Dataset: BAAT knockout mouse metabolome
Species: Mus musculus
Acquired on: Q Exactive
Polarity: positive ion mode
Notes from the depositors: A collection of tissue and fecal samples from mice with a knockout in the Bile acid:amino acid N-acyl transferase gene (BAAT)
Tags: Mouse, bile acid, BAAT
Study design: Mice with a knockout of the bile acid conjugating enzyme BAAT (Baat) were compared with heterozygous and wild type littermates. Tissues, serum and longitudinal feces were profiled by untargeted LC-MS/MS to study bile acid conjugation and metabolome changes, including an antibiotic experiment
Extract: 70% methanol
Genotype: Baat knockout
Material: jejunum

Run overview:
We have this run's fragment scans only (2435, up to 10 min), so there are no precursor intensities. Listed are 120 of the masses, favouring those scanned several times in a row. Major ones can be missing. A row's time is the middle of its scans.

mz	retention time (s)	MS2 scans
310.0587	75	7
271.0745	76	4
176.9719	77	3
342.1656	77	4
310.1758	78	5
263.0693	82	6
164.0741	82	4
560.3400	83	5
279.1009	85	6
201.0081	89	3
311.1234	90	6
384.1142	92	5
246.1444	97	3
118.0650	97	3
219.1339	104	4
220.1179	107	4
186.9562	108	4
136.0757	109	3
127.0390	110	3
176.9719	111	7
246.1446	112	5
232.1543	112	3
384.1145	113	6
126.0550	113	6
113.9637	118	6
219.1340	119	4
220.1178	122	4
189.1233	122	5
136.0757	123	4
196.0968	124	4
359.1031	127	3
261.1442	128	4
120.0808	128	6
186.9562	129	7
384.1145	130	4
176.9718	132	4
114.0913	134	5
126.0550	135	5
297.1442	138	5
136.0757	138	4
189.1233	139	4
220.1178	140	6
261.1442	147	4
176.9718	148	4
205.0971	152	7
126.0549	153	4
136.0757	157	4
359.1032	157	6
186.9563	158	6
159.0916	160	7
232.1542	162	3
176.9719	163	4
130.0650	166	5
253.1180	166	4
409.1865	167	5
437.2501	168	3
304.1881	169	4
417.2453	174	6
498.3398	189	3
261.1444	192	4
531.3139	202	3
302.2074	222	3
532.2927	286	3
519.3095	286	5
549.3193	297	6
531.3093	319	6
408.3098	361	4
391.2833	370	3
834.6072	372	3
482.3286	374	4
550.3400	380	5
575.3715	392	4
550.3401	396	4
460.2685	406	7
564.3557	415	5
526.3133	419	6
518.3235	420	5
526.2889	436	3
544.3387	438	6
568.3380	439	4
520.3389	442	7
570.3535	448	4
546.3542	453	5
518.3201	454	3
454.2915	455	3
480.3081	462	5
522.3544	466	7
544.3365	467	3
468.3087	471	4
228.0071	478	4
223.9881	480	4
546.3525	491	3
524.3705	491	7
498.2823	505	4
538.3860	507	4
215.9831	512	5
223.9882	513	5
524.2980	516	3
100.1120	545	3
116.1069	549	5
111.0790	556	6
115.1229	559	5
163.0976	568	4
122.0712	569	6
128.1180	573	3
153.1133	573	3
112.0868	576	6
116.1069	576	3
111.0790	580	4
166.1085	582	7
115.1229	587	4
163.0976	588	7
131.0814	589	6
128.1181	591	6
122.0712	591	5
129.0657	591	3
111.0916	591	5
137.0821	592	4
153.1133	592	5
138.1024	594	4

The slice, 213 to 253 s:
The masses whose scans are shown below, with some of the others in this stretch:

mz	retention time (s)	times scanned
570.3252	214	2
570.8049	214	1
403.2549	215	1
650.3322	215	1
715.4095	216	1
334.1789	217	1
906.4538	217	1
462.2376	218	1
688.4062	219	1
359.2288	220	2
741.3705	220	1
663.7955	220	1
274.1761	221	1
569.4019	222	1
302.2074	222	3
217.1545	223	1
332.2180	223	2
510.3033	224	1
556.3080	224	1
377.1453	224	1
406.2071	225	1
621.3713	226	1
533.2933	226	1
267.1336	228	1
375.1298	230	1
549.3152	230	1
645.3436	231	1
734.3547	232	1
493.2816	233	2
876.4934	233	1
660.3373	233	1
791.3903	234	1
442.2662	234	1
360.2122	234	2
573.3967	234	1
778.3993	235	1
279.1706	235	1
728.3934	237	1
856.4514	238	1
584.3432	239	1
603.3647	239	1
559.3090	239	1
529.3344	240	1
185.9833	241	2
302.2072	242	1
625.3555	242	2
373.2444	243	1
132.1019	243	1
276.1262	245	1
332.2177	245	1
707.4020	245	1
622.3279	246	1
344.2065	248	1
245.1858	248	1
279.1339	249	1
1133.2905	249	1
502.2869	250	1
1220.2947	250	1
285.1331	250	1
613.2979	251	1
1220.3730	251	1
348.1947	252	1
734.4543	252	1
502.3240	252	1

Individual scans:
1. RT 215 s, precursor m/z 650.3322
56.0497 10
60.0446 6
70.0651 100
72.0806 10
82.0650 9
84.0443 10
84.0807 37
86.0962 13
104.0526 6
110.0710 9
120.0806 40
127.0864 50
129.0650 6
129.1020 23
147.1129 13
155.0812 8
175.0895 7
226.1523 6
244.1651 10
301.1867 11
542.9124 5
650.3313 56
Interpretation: Small ions: 129.1020 C6H13N2O+, 127.0864 C6H11N2O+, 120.0806 C8H10N+, 84.0807 C5H10N+, 70.0651 C4H8N+. Formula: undetermined. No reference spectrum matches.

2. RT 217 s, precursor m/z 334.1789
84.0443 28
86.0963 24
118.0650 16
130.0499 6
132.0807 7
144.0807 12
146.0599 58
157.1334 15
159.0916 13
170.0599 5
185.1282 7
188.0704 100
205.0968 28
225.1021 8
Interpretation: Ion C14H28N3O4S+, likely [M+H]+ of C14H27N3O4S; structure open.
Chance of each structure for C14H27N3O4S [M+H]+: Ala-Ile-Met, CCC(C)C(NC(=O)C(C)N)C(=O)NC(CCSC)C(=O)O 0.47; other 0.53

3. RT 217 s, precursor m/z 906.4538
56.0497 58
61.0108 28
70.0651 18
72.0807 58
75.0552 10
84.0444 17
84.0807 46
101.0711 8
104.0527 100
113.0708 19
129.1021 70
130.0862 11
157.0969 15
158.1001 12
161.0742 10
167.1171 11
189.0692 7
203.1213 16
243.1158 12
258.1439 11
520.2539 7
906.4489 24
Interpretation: Small ions: 129.1021 C6H13N2O+, 113.0708 C5H9N2O+, 84.0807 C5H10N+, 72.0807 C4H10N+, 56.0497 C3H6N+. Formula: undetermined. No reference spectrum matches.

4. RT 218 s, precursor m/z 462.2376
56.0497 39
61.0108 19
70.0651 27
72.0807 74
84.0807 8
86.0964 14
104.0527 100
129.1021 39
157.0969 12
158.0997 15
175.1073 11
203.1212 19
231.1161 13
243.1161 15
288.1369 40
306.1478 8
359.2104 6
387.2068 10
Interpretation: Precursor loses C2H5NO2 to 387.2068. Peaks explained: 288.1369 C12H22N3O3S+, 129.1021 C6H13N2O+, 104.0527 C4H10NS+, 72.0807 C4H10N+, 70.0651 C4H8N+, 56.0497 C3H6N+. Ion formula probably C19H36N5O6S+.

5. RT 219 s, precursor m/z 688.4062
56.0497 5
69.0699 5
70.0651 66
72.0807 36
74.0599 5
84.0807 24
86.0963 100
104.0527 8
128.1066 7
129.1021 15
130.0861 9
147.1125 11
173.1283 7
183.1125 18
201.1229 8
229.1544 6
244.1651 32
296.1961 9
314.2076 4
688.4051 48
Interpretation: Peaks explained: 244.1651 C11H22N3O3+, 183.1125 C9H15N2O2+, 86.0963 C5H12N+, 84.0807 C5H10N+, 72.0807 C4H10N+, 70.0651 C4H8N+. Ion formula probably C31H58N7O8S+.
Chance of each structure for C31H57N7O8S [M+H]+: CCC(C)C(NC(=O)C(NC(=O)C(N)C(C)C)C(C)O)C(=O)NC(CCSC)C(=O)N1CCCC1C(=O)NC(CCCCN)C(=O)O 0.21; other 0.79

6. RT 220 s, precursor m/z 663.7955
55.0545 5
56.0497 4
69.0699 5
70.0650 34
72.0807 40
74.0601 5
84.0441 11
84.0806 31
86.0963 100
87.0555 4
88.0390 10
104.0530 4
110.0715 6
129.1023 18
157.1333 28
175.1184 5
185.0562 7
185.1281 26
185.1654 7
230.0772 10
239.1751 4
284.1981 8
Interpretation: Small ions: 157.1333 C8H17N2O+, 86.0963 C5H12N+, 84.0806 C5H10N+, 72.0807 C4H10N+, 70.0650 C4H8N+. Formula: undetermined. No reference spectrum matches.

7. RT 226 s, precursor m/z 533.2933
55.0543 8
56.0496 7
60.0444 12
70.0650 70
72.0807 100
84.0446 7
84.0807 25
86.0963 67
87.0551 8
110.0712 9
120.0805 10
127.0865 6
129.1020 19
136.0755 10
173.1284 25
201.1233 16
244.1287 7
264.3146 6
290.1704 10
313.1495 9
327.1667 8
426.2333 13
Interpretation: Fragments: 173.1284 C8H17N2O2+, 129.1020 C6H13N2O+, 86.0963 C5H12N+, 84.0807 C5H10N+, 72.0807 C4H10N+, 70.0650 C4H8N+. Ion formula probably C22H41N6O9+.

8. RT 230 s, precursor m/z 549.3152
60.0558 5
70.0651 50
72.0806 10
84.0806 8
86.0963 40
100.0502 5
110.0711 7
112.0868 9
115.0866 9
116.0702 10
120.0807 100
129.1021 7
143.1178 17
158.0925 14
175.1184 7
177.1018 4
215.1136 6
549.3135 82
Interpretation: Small ions: 143.1178 C7H15N2O+, 120.0807 C8H10N+, 116.0702 C5H10NO2+, 86.0963 C5H12N+, 70.0651 C4H8N+. Formula: undetermined. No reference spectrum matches.

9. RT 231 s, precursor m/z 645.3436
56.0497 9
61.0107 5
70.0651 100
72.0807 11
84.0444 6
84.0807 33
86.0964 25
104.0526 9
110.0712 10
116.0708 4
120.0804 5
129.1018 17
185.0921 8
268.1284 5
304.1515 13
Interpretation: Ion formula probably C28H49N6O11+. A better scan would help confirm this.

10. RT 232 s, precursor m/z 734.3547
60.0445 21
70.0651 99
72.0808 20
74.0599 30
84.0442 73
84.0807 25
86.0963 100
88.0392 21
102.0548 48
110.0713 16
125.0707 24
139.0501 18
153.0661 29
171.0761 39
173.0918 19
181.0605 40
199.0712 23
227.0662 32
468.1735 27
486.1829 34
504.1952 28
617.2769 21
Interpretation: Peaks explained: 102.0548 C4H8NO2+, 86.0963 C5H12N+, 84.0442 C4H6NO+, 70.0651 C4H8N+. Ion C30H52N7O14+, likely [M+H]+ of C30H51N7O14; structure open. Likely class: Polypeptides.

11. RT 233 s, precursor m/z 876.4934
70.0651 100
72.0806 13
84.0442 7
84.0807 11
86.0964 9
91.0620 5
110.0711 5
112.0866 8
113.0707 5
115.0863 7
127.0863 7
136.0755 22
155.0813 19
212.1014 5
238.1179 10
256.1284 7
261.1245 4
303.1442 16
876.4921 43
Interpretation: Small ions: 155.0813 C7H11N2O2+, 136.0755 C8H10NO+, 84.0807 C5H10N+, 72.0806 C4H10N+, 70.0651 C4H8N+. Formula: undetermined. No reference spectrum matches.

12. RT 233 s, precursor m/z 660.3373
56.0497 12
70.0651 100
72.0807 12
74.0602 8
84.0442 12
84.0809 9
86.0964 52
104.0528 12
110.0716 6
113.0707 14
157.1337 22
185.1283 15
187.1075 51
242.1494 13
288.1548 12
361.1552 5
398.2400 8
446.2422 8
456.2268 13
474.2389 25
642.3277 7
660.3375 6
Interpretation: Small ions: 157.1337 C8H17N2O+, 113.0707 C5H9N2O+, 86.0964 C5H12N+, 70.0651 C4H8N+, 56.0497 C3H6N+. Tentative formulas, best first: C36H46N5O7+, score 0.09. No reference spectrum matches.

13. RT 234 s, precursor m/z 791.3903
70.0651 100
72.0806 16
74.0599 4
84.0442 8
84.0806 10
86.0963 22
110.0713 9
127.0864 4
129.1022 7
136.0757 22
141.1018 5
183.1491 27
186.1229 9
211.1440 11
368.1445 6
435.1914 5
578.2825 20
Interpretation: Peaks explained: 578.2825 C27H40N5O9+, 183.1491 C10H19N2O+, 136.0757 C8H10NO+, 86.0963 C5H12N+, 72.0806 C4H10N+, 70.0651 C4H8N+. Ion C36H55N8O12+, likely [M+H]+ of C36H54N8O12; structure open. Likely class: Polypeptides.

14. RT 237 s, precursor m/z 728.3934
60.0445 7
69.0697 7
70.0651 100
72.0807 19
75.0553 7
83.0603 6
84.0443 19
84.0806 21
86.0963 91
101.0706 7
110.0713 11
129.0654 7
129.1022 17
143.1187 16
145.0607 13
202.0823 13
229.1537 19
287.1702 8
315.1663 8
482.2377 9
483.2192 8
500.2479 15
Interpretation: Small ions: 86.0963 C5H12N+, 84.0806 C5H10N+, 84.0443 C4H6NO+, 72.0807 C4H10N+, 70.0651 C4H8N+. Formula: undetermined. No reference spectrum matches.

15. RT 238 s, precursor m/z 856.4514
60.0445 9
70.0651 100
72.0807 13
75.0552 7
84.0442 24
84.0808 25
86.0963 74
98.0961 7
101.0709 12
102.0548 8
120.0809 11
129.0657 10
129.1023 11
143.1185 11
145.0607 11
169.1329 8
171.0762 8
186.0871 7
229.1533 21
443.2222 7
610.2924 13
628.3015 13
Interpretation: Assigned ions: 86.0963 C5H12N+, 84.0808 C5H10N+, 70.0651 C4H8N+. Ion C36H62N11O13+, likely [M+H]+ of C36H61N11O13; structure open.

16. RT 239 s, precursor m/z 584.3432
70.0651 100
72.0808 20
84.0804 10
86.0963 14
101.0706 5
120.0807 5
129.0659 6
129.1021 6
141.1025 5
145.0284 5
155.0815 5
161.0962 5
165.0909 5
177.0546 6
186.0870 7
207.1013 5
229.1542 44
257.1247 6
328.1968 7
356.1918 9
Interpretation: Small ions: 129.1021 C6H13N2O+, 86.0963 C5H12N+, 84.0804 C5H10N+, 72.0808 C4H10N+, 70.0651 C4H8N+. Tentative formulas, best first: C31H46N5O6+, score 0.10. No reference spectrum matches.

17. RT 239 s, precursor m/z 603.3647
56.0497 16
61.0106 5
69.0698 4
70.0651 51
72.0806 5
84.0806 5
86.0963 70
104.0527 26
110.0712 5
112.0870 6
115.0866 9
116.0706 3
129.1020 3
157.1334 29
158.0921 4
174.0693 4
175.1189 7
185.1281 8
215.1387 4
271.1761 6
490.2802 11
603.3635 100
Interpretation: Peaks explained: 157.1334 C8H17N2O+, 104.0527 C4H10NS+, 86.0963 C5H12N+, 70.0651 C4H8N+. Ion C26H51N8O6S+, likely [M+H]+ of C26H50N8O6S; structure open.

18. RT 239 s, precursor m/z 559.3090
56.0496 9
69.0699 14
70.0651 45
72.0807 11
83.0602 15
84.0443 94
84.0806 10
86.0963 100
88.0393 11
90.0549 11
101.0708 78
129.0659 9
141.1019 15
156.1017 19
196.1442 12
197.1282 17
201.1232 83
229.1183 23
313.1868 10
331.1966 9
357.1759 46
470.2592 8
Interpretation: Assigned product ions: 357.1759 C15H25N4O6+, 201.1232 C9H17N2O3+, 101.0708 C4H9N2O+, 86.0963 C5H12N+, 84.0443 C4H6NO+, 70.0651 C4H8N+. Ion C24H43N6O9+, likely [M+H]+ of C24H42N6O9; structure open.
Chance of each structure for C24H42N6O9 [M+H]+: CC(C)CC(NC(=O)C(N)CC(=O)O)C(=O)NC(CCC(N)=O)C(=O)NC(CC(C)C)C(=O)NC(C)C(=O)O (in silico) 0.10; other 0.90

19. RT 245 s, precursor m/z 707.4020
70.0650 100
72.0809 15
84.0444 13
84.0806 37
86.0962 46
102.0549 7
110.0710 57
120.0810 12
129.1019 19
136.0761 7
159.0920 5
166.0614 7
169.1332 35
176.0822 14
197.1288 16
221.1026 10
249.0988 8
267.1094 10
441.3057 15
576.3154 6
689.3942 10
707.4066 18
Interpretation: Small ions: 169.1332 C9H17N2O+, 110.0710 C5H8N3+, 86.0962 C5H12N+, 84.0806 C5H10N+, 70.0650 C4H8N+. Formula: undetermined. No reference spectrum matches.

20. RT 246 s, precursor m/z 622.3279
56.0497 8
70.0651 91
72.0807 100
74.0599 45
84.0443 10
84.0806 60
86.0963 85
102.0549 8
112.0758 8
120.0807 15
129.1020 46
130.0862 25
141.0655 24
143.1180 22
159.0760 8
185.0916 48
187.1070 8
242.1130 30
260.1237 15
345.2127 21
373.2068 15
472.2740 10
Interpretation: Ion formula probably C26H49N6O9S+. What was isolated is the M+1 isotope of that ion.

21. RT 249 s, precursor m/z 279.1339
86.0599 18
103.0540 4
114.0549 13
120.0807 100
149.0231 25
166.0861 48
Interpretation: Assigned product ions: 166.0861 C9H12NO2+, 149.0231 C8H5O3+, 120.0807 C8H10N+, 86.0599 C4H8NO+. [M+H]+ of C14H18N2O4; probably 2-(2-acetamidopropanoylamino)-3-phenylpropanoic acid, CC(=O)NC(C)C(=O)NC(Cc1ccccc1)C(=O)O or a near isomer. Likely class: Carboxylic acids and derivatives.

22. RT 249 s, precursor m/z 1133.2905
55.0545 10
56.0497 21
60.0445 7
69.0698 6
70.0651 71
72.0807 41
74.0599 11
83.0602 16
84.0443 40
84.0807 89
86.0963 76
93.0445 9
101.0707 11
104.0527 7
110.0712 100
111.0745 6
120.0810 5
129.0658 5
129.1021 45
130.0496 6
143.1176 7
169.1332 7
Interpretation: Small ions: 129.1021 C6H13N2O+, 110.0712 C5H8N3+, 86.0963 C5H12N+, 84.0807 C5H10N+, 70.0651 C4H8N+. Formula: undetermined. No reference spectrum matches.

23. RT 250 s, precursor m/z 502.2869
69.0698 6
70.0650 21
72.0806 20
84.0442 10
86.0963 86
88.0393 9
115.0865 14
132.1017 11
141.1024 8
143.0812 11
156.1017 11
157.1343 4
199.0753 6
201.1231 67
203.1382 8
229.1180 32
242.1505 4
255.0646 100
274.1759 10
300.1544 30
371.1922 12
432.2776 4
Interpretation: Ion C22H40N5O8+, likely [M+H]+ of C22H39N5O8; structure open.

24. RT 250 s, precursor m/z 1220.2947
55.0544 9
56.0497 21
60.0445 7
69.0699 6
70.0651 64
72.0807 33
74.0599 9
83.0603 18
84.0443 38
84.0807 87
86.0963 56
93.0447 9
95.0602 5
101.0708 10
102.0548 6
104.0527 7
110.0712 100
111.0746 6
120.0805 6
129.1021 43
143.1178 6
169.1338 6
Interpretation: Small ions: 129.1021 C6H13N2O+, 110.0712 C5H8N3+, 86.0963 C5H12N+, 84.0807 C5H10N+, 70.0651 C4H8N+. Formula: undetermined. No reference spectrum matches.

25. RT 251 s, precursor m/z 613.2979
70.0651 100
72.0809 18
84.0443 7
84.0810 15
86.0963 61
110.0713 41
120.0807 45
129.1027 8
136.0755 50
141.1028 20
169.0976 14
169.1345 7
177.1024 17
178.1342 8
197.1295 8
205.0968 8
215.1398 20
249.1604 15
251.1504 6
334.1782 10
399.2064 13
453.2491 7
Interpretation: Ion formula probably C30H41N6O8+. This ion alone may not settle the call.

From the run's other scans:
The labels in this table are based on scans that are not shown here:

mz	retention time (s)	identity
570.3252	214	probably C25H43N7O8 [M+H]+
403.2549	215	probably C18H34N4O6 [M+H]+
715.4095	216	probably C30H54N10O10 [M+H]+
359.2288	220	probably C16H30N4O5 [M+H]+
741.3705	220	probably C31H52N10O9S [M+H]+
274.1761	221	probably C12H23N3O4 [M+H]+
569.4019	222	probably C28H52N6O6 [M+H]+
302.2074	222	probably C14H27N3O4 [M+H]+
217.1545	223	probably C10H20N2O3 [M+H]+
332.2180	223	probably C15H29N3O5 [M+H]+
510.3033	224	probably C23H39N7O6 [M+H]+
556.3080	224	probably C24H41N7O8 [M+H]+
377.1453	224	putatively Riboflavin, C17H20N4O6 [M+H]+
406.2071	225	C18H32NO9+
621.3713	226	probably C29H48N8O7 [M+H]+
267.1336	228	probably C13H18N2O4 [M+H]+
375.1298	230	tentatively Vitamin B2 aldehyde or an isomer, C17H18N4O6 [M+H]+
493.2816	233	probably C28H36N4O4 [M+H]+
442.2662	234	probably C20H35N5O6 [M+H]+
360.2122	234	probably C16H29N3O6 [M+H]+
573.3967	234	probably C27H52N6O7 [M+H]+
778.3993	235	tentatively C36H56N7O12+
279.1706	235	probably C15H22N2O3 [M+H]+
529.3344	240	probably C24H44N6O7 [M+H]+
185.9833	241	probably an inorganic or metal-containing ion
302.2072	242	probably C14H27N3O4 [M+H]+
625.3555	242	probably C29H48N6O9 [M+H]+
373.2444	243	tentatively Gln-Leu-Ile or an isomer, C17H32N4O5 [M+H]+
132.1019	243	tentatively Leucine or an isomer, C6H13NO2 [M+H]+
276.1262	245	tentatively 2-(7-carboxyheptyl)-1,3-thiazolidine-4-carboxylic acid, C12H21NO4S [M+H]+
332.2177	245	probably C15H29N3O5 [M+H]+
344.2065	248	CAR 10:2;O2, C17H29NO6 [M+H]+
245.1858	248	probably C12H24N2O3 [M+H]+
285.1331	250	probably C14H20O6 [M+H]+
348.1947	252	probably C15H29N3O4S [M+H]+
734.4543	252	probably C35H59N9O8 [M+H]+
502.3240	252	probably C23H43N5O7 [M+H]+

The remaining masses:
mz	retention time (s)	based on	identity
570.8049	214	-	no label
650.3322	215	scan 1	no label
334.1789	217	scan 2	probably C14H27N3O4S [M+H]+
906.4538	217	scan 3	no label
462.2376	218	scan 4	tentatively C19H36N5O6S+
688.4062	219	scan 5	tentatively C31H58N7O8S+
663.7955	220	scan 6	no label
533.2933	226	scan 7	tentatively C22H41N6O9+
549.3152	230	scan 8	no label
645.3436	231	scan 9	tentatively C28H49N6O11+
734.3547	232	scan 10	probably C30H51N7O14 [M+H]+
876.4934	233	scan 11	no label
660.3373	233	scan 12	no label
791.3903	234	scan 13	probably C36H54N8O12 [M+H]+
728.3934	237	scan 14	no label
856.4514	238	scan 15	probably C36H61N11O13 [M+H]+
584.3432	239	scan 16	no label
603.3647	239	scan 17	probably C26H50N8O6S [M+H]+
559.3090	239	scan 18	probably C24H42N6O9 [M+H]+
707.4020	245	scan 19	no label
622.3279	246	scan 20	perhaps an isotope peak of C26H49N6O9S+
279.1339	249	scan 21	likely 2-(2-acetamidopropanoylamino)-3-phenylpropanoic acid or an isomer, C14H18N2O4 [M+H]+
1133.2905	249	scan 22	no label
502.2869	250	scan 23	probably C22H39N5O8 [M+H]+
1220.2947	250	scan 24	no label
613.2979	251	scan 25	tentatively C30H41N6O8+
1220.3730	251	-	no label